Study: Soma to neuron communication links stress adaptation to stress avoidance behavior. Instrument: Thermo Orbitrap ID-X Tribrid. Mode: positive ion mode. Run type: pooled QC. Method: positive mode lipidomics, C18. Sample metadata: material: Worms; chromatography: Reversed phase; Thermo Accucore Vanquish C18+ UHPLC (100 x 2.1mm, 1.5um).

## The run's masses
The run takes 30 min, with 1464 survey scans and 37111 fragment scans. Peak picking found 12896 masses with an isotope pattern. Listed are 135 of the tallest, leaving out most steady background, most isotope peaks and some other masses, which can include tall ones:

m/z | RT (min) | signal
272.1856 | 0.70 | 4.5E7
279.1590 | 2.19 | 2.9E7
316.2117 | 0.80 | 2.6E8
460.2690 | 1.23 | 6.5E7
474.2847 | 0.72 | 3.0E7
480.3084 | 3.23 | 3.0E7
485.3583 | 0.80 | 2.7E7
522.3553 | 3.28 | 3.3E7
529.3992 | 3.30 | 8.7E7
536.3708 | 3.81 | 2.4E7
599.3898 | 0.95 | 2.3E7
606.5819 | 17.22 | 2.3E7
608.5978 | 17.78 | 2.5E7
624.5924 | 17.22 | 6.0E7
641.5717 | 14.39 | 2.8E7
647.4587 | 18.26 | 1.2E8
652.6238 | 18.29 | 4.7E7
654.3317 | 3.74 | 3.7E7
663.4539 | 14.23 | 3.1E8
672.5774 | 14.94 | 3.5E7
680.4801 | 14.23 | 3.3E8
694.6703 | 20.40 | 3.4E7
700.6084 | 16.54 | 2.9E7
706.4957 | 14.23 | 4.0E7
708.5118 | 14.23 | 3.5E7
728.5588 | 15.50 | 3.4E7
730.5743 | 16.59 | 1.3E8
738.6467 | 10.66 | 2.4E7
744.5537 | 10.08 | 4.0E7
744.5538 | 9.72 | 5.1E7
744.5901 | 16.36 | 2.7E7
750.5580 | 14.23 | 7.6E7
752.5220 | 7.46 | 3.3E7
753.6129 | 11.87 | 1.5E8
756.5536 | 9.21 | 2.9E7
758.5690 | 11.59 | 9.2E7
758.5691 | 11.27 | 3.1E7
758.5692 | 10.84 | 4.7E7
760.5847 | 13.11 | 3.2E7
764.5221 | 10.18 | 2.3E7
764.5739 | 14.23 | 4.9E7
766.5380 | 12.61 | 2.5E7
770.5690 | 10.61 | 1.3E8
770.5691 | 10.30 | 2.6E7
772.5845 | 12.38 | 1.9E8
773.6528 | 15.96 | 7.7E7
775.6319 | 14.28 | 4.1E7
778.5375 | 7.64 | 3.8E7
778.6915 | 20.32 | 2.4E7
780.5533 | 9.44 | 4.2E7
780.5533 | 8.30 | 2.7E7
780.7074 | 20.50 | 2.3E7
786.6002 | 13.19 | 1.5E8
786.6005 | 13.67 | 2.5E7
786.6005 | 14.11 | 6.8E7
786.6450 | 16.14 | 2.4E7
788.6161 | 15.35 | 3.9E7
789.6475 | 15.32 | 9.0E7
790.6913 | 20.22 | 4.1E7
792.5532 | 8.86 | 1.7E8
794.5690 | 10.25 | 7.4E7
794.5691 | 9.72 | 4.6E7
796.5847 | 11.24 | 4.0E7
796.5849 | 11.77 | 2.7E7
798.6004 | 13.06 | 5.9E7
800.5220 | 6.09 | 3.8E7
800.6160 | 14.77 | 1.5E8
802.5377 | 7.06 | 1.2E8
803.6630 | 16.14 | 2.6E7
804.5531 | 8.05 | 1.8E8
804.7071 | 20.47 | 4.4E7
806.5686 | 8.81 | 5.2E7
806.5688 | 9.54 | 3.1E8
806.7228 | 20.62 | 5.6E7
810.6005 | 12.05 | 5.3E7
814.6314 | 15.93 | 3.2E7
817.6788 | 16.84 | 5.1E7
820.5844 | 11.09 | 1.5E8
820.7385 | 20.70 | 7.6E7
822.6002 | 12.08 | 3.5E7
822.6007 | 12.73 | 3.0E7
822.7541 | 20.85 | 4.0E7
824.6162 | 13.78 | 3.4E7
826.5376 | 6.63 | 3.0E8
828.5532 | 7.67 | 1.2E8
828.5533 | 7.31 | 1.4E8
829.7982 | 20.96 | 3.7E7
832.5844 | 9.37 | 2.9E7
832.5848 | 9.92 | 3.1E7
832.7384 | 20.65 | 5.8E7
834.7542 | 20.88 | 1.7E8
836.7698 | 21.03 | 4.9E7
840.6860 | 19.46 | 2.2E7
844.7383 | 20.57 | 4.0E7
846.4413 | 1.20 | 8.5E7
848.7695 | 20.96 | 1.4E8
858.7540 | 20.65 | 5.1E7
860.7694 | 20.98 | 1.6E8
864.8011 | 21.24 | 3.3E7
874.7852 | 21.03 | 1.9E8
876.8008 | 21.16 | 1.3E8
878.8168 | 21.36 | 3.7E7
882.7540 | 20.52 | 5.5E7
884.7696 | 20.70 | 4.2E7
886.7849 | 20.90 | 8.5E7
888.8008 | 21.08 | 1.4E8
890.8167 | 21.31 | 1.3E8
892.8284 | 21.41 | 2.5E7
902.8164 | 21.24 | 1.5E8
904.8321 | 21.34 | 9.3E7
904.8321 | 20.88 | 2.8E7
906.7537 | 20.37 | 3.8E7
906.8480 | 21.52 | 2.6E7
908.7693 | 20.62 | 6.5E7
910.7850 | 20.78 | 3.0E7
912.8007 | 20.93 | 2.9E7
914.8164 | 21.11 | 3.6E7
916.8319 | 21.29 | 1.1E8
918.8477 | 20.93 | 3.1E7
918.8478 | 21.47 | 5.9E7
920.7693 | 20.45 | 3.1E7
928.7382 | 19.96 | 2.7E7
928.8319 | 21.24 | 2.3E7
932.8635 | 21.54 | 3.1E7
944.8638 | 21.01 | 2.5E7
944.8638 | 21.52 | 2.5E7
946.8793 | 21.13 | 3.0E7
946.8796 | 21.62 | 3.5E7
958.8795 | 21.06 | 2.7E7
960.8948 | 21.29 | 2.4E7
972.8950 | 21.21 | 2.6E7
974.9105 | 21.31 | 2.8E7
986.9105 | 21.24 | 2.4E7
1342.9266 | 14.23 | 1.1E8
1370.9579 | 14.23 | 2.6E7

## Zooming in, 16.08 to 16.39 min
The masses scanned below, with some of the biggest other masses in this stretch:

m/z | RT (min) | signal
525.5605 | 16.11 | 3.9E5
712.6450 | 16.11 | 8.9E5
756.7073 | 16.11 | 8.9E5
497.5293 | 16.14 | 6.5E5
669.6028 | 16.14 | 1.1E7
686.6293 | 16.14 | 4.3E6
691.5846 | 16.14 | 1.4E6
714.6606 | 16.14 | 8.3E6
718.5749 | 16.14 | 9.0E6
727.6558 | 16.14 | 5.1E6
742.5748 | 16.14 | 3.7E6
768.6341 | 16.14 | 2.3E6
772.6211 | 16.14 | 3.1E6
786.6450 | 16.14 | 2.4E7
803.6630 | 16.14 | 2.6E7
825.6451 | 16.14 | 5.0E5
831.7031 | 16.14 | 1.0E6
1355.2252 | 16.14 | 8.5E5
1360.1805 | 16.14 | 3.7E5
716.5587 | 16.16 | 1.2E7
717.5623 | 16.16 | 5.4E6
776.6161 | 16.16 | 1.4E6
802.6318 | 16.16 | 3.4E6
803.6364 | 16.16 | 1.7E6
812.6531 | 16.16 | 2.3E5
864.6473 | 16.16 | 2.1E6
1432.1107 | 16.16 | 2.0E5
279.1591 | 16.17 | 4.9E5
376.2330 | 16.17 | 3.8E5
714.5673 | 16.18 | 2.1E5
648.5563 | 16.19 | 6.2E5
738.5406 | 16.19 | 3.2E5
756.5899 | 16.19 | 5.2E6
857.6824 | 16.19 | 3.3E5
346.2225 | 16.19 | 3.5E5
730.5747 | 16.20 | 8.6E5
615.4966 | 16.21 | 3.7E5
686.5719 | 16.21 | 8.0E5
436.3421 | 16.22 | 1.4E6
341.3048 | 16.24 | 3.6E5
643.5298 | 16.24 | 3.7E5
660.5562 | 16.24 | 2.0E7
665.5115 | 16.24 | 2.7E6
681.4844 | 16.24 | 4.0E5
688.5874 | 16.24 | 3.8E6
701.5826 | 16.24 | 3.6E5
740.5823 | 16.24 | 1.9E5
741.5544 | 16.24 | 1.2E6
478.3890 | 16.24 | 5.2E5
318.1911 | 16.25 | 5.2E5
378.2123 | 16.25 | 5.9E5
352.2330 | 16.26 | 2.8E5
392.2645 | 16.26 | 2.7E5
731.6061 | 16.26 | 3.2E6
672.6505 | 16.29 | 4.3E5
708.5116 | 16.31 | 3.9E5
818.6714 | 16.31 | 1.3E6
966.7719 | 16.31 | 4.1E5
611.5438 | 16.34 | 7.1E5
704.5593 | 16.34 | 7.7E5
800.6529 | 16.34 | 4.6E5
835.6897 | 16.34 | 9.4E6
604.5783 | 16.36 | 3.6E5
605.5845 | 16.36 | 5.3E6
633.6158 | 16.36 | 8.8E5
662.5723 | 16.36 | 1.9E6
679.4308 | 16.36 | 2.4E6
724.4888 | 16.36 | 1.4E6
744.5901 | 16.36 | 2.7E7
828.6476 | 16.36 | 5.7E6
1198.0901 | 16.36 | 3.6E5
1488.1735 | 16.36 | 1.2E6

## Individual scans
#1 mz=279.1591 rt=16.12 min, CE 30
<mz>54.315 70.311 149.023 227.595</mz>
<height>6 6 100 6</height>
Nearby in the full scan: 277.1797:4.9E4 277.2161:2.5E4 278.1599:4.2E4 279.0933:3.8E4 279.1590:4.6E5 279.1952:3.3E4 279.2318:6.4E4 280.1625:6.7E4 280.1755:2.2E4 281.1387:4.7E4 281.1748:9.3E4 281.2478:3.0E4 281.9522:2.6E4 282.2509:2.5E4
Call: Likely formula C16H22O4 ([M+H]+, ion C16H23O4+). (p = 0.75). Class: Benzene and substituted derivatives. A better scan would help confirm this.
Structure candidates for C16H22O4 [M+H]+, most likely first: Dibutyl phthalate, CCCCOC(=O)c1ccccc1C(=O)OCCCC, p=0.29; Diisobutyl phthalate, CC(C)COC(=O)c1ccccc1C(=O)OCC(C)C, p=0.12; Octyl hydrogen phthalate, CCCCCCCCOC(=O)c1ccccc1C(=O)O, p=0.03; other, p=0.56
Peak formulas, by exact mass: 149.023: C8H5O3+

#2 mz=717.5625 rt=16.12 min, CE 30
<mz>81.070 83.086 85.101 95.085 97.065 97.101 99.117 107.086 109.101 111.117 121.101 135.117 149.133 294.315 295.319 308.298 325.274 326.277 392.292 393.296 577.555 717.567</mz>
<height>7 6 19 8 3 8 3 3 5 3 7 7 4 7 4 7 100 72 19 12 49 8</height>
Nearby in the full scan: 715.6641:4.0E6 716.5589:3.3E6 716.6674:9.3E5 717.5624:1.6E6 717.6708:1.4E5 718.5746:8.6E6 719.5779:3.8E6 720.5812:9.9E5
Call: The ion is C40H79NO7P+. (p = 0.97) Class: Glycerophospholipids. The selected precursor is its M+1 isotope peak.

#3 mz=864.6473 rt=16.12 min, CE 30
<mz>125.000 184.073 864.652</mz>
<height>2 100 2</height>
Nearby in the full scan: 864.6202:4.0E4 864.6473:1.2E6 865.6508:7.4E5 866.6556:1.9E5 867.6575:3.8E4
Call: Likely formula C50H90NO8P ([M+H]+, ion C50H91NO8P+). (p = 0.89).
Peak formulas, by exact mass: 184.073: C5H15NO4P+; 864.652: C50H91NO8P+ precursor

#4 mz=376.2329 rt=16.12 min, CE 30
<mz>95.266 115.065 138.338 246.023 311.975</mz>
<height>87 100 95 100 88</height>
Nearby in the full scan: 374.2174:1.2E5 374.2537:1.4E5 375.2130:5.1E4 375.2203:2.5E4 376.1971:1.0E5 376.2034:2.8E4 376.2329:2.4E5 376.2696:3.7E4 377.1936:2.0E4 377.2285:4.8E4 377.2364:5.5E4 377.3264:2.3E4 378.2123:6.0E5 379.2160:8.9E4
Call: Best ion formula, uncertain: C18H34NO7+. A better scan would help confirm this. Some main peaks are unassigned, so the spectrum may be mixed.

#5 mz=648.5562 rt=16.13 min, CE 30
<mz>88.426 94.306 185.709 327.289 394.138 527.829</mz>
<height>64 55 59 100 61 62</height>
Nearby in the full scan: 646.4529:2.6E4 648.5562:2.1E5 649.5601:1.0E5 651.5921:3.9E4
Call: Likely formula C40H70O5 ([M+NH4]+, ion C40H74NO5+). Some main peaks are unassigned, so the spectrum may be mixed.

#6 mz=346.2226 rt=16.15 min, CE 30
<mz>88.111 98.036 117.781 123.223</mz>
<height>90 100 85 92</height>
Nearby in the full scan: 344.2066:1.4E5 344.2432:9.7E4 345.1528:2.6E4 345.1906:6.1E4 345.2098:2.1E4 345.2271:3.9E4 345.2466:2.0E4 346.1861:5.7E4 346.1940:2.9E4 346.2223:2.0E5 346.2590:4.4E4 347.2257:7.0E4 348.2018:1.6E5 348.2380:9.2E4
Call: Best ion formula, uncertain: C17H32NO6+. A better scan would help confirm this. (p = 0.86).
Structure candidates for C17H28O6 [M+NH4]+, most likely first: C=CC(=O)OCCCOCC(C)(C)COCCCOC(=O)C=C, p=0.11; other, p=0.89
Peak formulas, by exact mass: 88.111: C5H14N+

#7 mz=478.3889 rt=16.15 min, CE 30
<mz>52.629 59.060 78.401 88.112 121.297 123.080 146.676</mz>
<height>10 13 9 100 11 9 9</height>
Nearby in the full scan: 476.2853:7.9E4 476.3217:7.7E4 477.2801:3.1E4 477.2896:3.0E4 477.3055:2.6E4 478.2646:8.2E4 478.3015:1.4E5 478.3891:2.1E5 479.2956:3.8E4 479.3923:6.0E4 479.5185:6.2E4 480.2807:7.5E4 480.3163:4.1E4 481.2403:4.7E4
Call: The ion is C29H52NO4+. (p = 0.90) Class: Steroids and steroid derivatives. The spectrum may be mixed.
Peak formulas, by exact mass: 88.112: C5H14N+; 123.080: C8H11O+

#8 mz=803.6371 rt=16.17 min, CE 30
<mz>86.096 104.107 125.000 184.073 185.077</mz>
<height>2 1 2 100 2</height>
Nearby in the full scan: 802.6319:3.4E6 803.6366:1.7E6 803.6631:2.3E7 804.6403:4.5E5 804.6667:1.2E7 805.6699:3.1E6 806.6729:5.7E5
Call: Probably PC 37:1, C45H88NO8P, as [M+H]+. The selected precursor is its M+1 isotope peak. (p = 0.73) The spectrum may be mixed.

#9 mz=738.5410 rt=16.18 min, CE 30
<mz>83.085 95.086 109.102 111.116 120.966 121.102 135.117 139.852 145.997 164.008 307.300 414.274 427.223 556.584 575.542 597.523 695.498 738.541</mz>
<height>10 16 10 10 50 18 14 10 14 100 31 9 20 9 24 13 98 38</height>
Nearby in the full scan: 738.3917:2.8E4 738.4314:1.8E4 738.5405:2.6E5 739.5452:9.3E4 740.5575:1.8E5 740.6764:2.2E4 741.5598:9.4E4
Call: Likely formula C40H78NO7P ([M+Na]+, ion C40H78NNaO7P+). (p = 0.89). Class: Glycerophospholipids.
Peak formulas, by exact mass: 83.085: C6H11+; 95.086: C7H11+; 111.116: C8H15+; 121.102: C9H13+; 135.117: C10H15+; 145.997: C2H6NNaO3P+; 164.008: C2H8NNaO4P+; 307.300: C21H39O+; 414.274: C20H42NNaO4P+; 695.498: C38H73NaO7P+; 738.541: C40H78NNaO7P+ precursor

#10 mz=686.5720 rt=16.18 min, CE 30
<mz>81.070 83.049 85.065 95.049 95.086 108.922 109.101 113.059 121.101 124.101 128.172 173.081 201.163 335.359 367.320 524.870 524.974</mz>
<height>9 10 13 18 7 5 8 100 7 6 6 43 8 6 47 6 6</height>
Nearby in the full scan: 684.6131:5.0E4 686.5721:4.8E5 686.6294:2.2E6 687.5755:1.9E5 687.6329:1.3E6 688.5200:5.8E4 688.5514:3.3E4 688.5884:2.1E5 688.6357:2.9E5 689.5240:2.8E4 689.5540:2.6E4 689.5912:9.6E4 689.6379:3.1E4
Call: Best ion formula, uncertain: C43H76NO5+. The spectrum may be mixed.
Peak formulas, by exact mass: 81.070: C6H9+; 83.049: C5H7O+; 85.065: C5H9O+; 95.049: C6H7O+; 95.086: C7H11+; 109.101: C8H13+; 113.059: C6H9O2+; 121.101: C9H13+; 173.081: C8H13O4+; 201.163: C15H21+; 367.320: C23H43O3+

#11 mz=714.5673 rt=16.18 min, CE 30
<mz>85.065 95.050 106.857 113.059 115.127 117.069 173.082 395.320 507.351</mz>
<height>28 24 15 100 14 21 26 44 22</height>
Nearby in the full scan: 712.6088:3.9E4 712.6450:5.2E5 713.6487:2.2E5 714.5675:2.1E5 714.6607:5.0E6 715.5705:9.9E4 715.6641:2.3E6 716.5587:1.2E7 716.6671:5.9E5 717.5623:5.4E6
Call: Low-mass fragments fit 173.082 C9H9N4+, 117.069 C9H9+, 113.059 C6H9O2+, 85.065 C5H9O+. The spectrum may be mixed.

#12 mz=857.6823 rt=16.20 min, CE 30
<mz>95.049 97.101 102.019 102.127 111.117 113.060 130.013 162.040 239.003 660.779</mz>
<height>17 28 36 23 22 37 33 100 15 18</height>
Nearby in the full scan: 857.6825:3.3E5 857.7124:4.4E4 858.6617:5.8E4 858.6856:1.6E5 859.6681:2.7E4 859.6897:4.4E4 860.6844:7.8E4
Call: Low-mass fragments fit 113.060 C6H9O2+, 111.117 C8H15+, 102.127 C6H16N+, 97.101 C7H13+, 95.049 C6H7O+.

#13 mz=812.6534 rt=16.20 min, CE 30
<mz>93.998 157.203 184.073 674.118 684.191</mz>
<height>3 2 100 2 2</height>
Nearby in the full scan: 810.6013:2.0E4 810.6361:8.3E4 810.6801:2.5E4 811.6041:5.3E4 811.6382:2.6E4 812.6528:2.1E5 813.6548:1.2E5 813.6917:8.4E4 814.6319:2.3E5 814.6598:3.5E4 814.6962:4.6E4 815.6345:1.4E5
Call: Best ion formula, uncertain: C47H91NO7P+. (p = 0.72).
Peak formulas, by exact mass: 184.073: C5H15NO4P+

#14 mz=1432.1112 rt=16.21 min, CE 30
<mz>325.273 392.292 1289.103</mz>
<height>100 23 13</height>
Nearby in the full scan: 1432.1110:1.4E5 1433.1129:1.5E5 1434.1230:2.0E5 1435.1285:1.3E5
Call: Best ion formula, uncertain: C80H157N2O14P2+.
Peak formulas, by exact mass: 325.273: C20H37O3+; 392.292: C20H43NO4P+

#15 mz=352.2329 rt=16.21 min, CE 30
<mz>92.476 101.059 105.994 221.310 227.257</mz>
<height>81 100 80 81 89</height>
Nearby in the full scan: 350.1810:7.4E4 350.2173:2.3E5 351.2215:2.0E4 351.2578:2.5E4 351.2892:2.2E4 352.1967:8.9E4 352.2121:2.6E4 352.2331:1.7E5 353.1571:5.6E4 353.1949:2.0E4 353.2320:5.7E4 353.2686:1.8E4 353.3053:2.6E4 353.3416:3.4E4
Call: Best ion formula, uncertain: C16H34NO7+. A better scan would help confirm this. Some main peaks are unassigned, so the spectrum may be mixed.

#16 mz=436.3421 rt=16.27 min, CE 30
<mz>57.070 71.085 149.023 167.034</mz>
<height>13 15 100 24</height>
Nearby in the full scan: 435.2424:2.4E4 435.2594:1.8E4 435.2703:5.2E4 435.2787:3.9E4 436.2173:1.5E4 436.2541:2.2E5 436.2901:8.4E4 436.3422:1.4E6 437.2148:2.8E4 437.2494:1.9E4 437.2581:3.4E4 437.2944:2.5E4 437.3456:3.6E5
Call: Likely formula C26H42O4 ([M+NH4]+, ion C26H46NO4+). (p = 0.93). Class: Benzene and substituted derivatives.
Structure candidates for C26H42O4 [M+NH4]+, most likely first: Dinonyl phthalate, CCCCCCCCCOC(=O)c1ccccc1C(=O)OCCCCCCCCC, p=0.11; Octyl decyl phthalate, CCCCCCCCCCOC(=O)c1ccccc1C(=O)OCCCCCCCC, p=0.05; 1-O-heptyl 2-O-undecyl benzene-1,2-dicarboxylate, CCCCCCCCCCCOC(=O)c1ccccc1C(=O)OCCCCCCC, p=0.04; bis(2-ethylheptyl) benzene-1,2-dicarboxylate, CCCCCC(CC)COC(=O)c1ccccc1C(=O)OCC(CC)CCCCC, p=0.03; other, p=0.77
Peak formulas, by exact mass: 57.070: C4H9+; 71.085: C5H11+; 149.023: C8H5O3+; 167.034: C8H7O4+

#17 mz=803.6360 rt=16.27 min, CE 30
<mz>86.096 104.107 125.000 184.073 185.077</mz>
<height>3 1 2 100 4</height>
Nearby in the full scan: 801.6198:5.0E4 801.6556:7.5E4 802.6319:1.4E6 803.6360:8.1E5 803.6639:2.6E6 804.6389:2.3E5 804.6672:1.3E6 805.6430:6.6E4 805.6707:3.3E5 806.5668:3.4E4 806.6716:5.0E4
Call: Probably PC 37:1, C45H88NO8P, as [M+H]+. The selected precursor is its M+1 isotope peak. (p = 0.78) The spectrum may be mixed.

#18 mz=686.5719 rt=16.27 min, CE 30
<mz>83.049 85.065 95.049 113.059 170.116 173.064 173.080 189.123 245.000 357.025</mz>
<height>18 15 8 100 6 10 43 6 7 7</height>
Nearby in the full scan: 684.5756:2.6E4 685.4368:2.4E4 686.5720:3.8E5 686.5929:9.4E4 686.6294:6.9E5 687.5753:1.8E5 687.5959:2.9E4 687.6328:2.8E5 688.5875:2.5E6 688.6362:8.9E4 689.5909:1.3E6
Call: Best ion formula, uncertain: C43H76NO5+. The spectrum may be mixed.
Peak formulas, by exact mass: 83.049: C5H7O+; 85.065: C5H9O+; 95.049: C6H7O+; 113.059: C6H9O2+; 173.080: C8H13O4+

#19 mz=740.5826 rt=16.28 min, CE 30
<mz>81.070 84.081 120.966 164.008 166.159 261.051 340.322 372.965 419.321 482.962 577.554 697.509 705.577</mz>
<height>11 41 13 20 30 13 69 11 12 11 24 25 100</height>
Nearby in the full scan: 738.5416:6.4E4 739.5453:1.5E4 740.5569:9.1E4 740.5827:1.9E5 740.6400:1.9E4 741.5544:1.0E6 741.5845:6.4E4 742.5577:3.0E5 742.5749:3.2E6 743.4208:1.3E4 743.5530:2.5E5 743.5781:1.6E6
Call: Low-mass fragments fit 166.159 C11H20N+, 84.081 C5H10N+, 81.070 C6H9+.

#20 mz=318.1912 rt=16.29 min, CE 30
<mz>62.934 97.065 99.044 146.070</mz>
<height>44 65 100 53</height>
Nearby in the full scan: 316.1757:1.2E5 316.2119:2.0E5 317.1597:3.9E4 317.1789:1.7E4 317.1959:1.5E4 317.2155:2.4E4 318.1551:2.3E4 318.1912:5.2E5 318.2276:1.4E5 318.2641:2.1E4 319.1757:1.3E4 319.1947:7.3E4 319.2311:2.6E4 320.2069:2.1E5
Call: The ion is C15H28NO6+. A better scan would help confirm this. (p = 0.93).
Peak formulas, by exact mass: 97.065: C6H9O+; 99.044: C5H7O2+

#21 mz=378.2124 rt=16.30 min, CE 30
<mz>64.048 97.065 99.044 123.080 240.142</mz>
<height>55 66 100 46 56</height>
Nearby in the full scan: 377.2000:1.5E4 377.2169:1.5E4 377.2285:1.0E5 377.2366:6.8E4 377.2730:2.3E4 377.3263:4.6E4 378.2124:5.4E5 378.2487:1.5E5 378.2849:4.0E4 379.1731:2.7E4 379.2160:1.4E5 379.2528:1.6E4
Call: The ion is C17H32NO8+. A better scan would help confirm this. (p = 0.93).
Structure candidates for C17H28O8 [M+NH4]+, most likely first: C(OCC(COCC1CO1)(COCC1CO1)COCC1CO1)C1CO1, p=0.20; other, p=0.80
Peak formulas, by exact mass: 97.065: C6H9O+; 99.044: C5H7O2+; 123.080: C8H11O+

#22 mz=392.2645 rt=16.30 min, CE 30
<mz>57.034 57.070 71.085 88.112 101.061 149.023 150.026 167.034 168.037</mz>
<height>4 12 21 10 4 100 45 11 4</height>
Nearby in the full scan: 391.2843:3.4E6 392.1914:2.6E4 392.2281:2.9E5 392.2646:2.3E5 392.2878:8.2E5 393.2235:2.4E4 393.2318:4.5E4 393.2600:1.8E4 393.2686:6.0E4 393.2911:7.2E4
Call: Best ion formula, uncertain: C19H38NO7+. Another ion of the same compound would help confirm this. (p = 0.54) The spectrum may be mixed.
Peak formulas, by exact mass: 57.070: C4H9+; 71.085: C5H11+; 88.112: C5H14N+; 149.023: C8H5O3+; 167.034: C8H7O4+

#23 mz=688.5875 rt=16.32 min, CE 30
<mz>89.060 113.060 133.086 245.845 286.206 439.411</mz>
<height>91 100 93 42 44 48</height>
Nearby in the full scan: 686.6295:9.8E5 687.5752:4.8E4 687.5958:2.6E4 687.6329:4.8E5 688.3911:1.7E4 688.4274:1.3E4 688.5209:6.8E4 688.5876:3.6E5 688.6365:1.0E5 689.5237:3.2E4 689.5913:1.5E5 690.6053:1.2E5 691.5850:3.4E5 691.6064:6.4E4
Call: The ion is C43H78NO5+. A better scan would help confirm this. (p = 0.91).
Peak formulas, by exact mass: 113.060: C6H9O2+

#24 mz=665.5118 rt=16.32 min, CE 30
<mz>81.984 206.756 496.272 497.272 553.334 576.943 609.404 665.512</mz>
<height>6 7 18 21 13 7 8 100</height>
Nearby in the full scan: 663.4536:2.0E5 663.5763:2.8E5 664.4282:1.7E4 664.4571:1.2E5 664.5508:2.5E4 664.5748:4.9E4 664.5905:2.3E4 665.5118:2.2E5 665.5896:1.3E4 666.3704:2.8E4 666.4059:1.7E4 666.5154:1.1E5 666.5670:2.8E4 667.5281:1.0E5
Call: The ion is C41H70NaO5+. A better scan would help confirm this.

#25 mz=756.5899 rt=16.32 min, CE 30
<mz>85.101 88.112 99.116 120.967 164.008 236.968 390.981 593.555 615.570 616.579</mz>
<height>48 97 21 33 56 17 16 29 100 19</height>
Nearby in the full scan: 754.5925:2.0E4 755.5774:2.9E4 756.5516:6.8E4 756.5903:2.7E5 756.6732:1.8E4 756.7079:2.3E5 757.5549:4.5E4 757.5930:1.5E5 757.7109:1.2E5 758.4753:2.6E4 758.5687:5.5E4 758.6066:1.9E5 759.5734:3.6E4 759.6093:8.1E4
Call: Likely formula C43H82NO7P ([M+H]+, ion C43H83NO7P+). A better scan would help confirm this. (p = 0.70) The spectrum may be mixed.
Peak formulas, by exact mass: 85.101: C6H13+; 88.112: C5H14N+; 99.116: C7H15+; 615.570: C41H75O3+; 616.579: C37H79NO3P+

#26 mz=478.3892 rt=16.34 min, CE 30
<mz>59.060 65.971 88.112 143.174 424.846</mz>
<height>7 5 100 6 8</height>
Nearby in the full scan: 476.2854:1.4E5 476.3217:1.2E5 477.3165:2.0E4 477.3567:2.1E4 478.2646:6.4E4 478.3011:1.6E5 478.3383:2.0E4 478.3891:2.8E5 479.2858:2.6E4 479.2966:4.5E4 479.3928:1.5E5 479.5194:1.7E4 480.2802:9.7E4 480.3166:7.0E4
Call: Best ion formula, uncertain: C29H52NO4+. (p = 0.85).
Peak formulas, by exact mass: 88.112: C5H14N+

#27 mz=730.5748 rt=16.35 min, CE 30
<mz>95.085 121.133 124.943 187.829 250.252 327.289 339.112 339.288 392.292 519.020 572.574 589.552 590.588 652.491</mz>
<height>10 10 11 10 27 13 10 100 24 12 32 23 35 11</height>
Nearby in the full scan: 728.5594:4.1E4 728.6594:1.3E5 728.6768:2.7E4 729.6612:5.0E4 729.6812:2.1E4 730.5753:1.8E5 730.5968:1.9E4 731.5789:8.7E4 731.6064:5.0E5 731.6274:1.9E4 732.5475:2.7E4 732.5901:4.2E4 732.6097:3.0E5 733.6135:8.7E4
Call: Likely formula C41H80NO7P ([M+H]+, ion C41H81NO7P+). (p = 0.92). Class: Glycerophospholipids.
Peak formulas, by exact mass: 95.085: C7H11+; 250.252: C17H32N+; 327.289: C20H39O3+; 339.288: C21H39O3+; 392.292: C20H43NO4P+; 572.574: C39H74NO+

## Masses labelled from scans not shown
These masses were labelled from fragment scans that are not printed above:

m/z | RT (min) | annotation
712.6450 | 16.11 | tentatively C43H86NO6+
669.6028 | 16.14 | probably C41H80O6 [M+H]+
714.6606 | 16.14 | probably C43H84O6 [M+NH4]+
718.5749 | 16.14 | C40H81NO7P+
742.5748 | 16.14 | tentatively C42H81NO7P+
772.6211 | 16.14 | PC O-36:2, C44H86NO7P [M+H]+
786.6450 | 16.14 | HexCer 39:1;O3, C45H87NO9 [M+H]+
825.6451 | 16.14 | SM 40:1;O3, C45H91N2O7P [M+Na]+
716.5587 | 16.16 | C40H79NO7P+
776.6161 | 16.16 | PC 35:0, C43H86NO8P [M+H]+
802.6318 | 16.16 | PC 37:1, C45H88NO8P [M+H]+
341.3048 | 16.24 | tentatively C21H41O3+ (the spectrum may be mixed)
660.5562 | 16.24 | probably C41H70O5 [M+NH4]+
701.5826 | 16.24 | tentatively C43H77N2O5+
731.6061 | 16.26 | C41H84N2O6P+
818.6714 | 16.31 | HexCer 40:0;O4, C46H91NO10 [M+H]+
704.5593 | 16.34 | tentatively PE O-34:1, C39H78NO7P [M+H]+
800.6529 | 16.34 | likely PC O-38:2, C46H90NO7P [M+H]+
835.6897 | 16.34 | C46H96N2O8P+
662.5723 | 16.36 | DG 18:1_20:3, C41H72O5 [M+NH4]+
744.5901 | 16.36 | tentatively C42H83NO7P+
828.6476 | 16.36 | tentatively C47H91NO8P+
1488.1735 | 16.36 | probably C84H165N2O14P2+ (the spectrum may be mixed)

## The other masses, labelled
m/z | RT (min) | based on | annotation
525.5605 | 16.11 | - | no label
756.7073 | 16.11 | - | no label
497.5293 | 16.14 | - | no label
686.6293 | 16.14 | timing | probably [M+NH4]+ of the molecule that gives 669.6028 (C41H80O6)
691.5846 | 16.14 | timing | probably [M+Na]+ of the molecule that gives 669.6028 (C41H80O6)
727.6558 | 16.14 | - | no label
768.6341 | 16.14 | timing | probably [M+H-H2O]+ of the molecule that gives 786.6450 (HexCer 39:1;O3)
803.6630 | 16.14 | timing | probably [M+H]+ of the molecule that gives 825.6451 (SM 40:1;O3)
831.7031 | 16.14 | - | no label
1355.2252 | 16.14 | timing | probably [2M+NH4]+ of the molecule that gives 669.6028 (C41H80O6)
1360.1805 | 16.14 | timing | probably [2M+Na]+ of the molecule that gives 669.6028 (C41H80O6)
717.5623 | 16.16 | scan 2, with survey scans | probably an isotope peak of 716.5587
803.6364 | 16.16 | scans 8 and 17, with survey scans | probably an isotope peak of 802.6318
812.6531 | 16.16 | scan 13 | tentatively C47H91NO7P+
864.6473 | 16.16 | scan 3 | probably C50H90NO8P [M+H]+
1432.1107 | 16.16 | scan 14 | tentatively C80H157N2O14P2+
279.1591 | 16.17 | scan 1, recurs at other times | probably C16H22O4 [M+H]+ (perhaps background, or a peak's tail)
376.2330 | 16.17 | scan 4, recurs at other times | tentatively C18H34NO7+ (the spectrum may be mixed) (perhaps background, or a peak's tail)
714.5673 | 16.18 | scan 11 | no label
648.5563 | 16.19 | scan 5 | probably C40H70O5 [M+NH4]+ (the spectrum may be mixed)
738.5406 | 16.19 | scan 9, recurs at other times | probably C40H78NO7P [M+Na]+ (perhaps background, or a peak's tail)
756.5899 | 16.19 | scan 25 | probably C43H82NO7P [M+H]+ (the spectrum may be mixed)
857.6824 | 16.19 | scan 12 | no label
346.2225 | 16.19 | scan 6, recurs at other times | tentatively C17H32NO6+ (perhaps background, or a peak's tail)
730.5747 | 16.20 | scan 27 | probably C41H80NO7P [M+H]+
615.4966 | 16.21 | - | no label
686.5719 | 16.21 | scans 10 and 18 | tentatively C43H76NO5+ (the spectrum may be mixed)
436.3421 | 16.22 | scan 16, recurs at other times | probably C26H42O4 [M+NH4]+ (perhaps background, or a peak's tail)
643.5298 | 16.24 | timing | probably [M+H]+ of the molecule that gives 660.5562 (C41H70O5)
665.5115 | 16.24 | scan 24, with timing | probably [M+Na]+ of the molecule that gives 660.5562 (C41H70O5)
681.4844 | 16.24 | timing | probably [M+K]+ of the molecule that gives 660.5562 (C41H70O5)
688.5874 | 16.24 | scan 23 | probably C43H78NO5+
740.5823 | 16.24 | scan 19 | no label
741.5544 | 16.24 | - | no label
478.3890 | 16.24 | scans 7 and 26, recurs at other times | C29H52NO4+ (the spectrum may be mixed) (perhaps background, or a peak's tail)
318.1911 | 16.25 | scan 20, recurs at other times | probably C15H28NO6+ (perhaps background, or a peak's tail)
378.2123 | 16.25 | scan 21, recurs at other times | probably C17H32NO8+ (perhaps background, or a peak's tail)
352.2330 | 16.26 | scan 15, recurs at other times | tentatively C16H34NO7+ (the spectrum may be mixed) (perhaps background, or a peak's tail)
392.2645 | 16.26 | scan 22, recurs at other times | tentatively C19H38NO7+ (the spectrum may be mixed) (perhaps background, or a peak's tail)
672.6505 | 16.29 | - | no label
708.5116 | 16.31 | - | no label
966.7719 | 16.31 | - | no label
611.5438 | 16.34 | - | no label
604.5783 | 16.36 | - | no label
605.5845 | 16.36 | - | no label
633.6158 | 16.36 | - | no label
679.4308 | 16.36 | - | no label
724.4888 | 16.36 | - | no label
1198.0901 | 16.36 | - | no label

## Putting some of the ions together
- At 16.14 min, 2 masses probably come from one molecule, HexCer 39:1;O3 (C45H87NO9): 786.6450 [M+H]+ and 768.6341 [M+H-H2O]+.
- At 16.14 min, 2 masses probably come from one molecule, SM 40:1;O3 (C45H91N2O7P): 825.6451 [M+Na]+ and 803.6630 [M+H]+.
- At 16.14 min, 5 masses probably come from one molecule, C41H80O6: 669.6028 [M+H]+, 691.5846 [M+Na]+, 686.6293 [M+NH4]+, 1360.1805 [2M+Na]+ and 1355.2252 [2M+NH4]+.
- At 16.24 min, 4 masses probably come from one molecule, C41H70O5: 660.5562 [M+NH4]+, 643.5298 [M+H]+, 665.5115 [M+Na]+ and 681.4844 [M+K]+.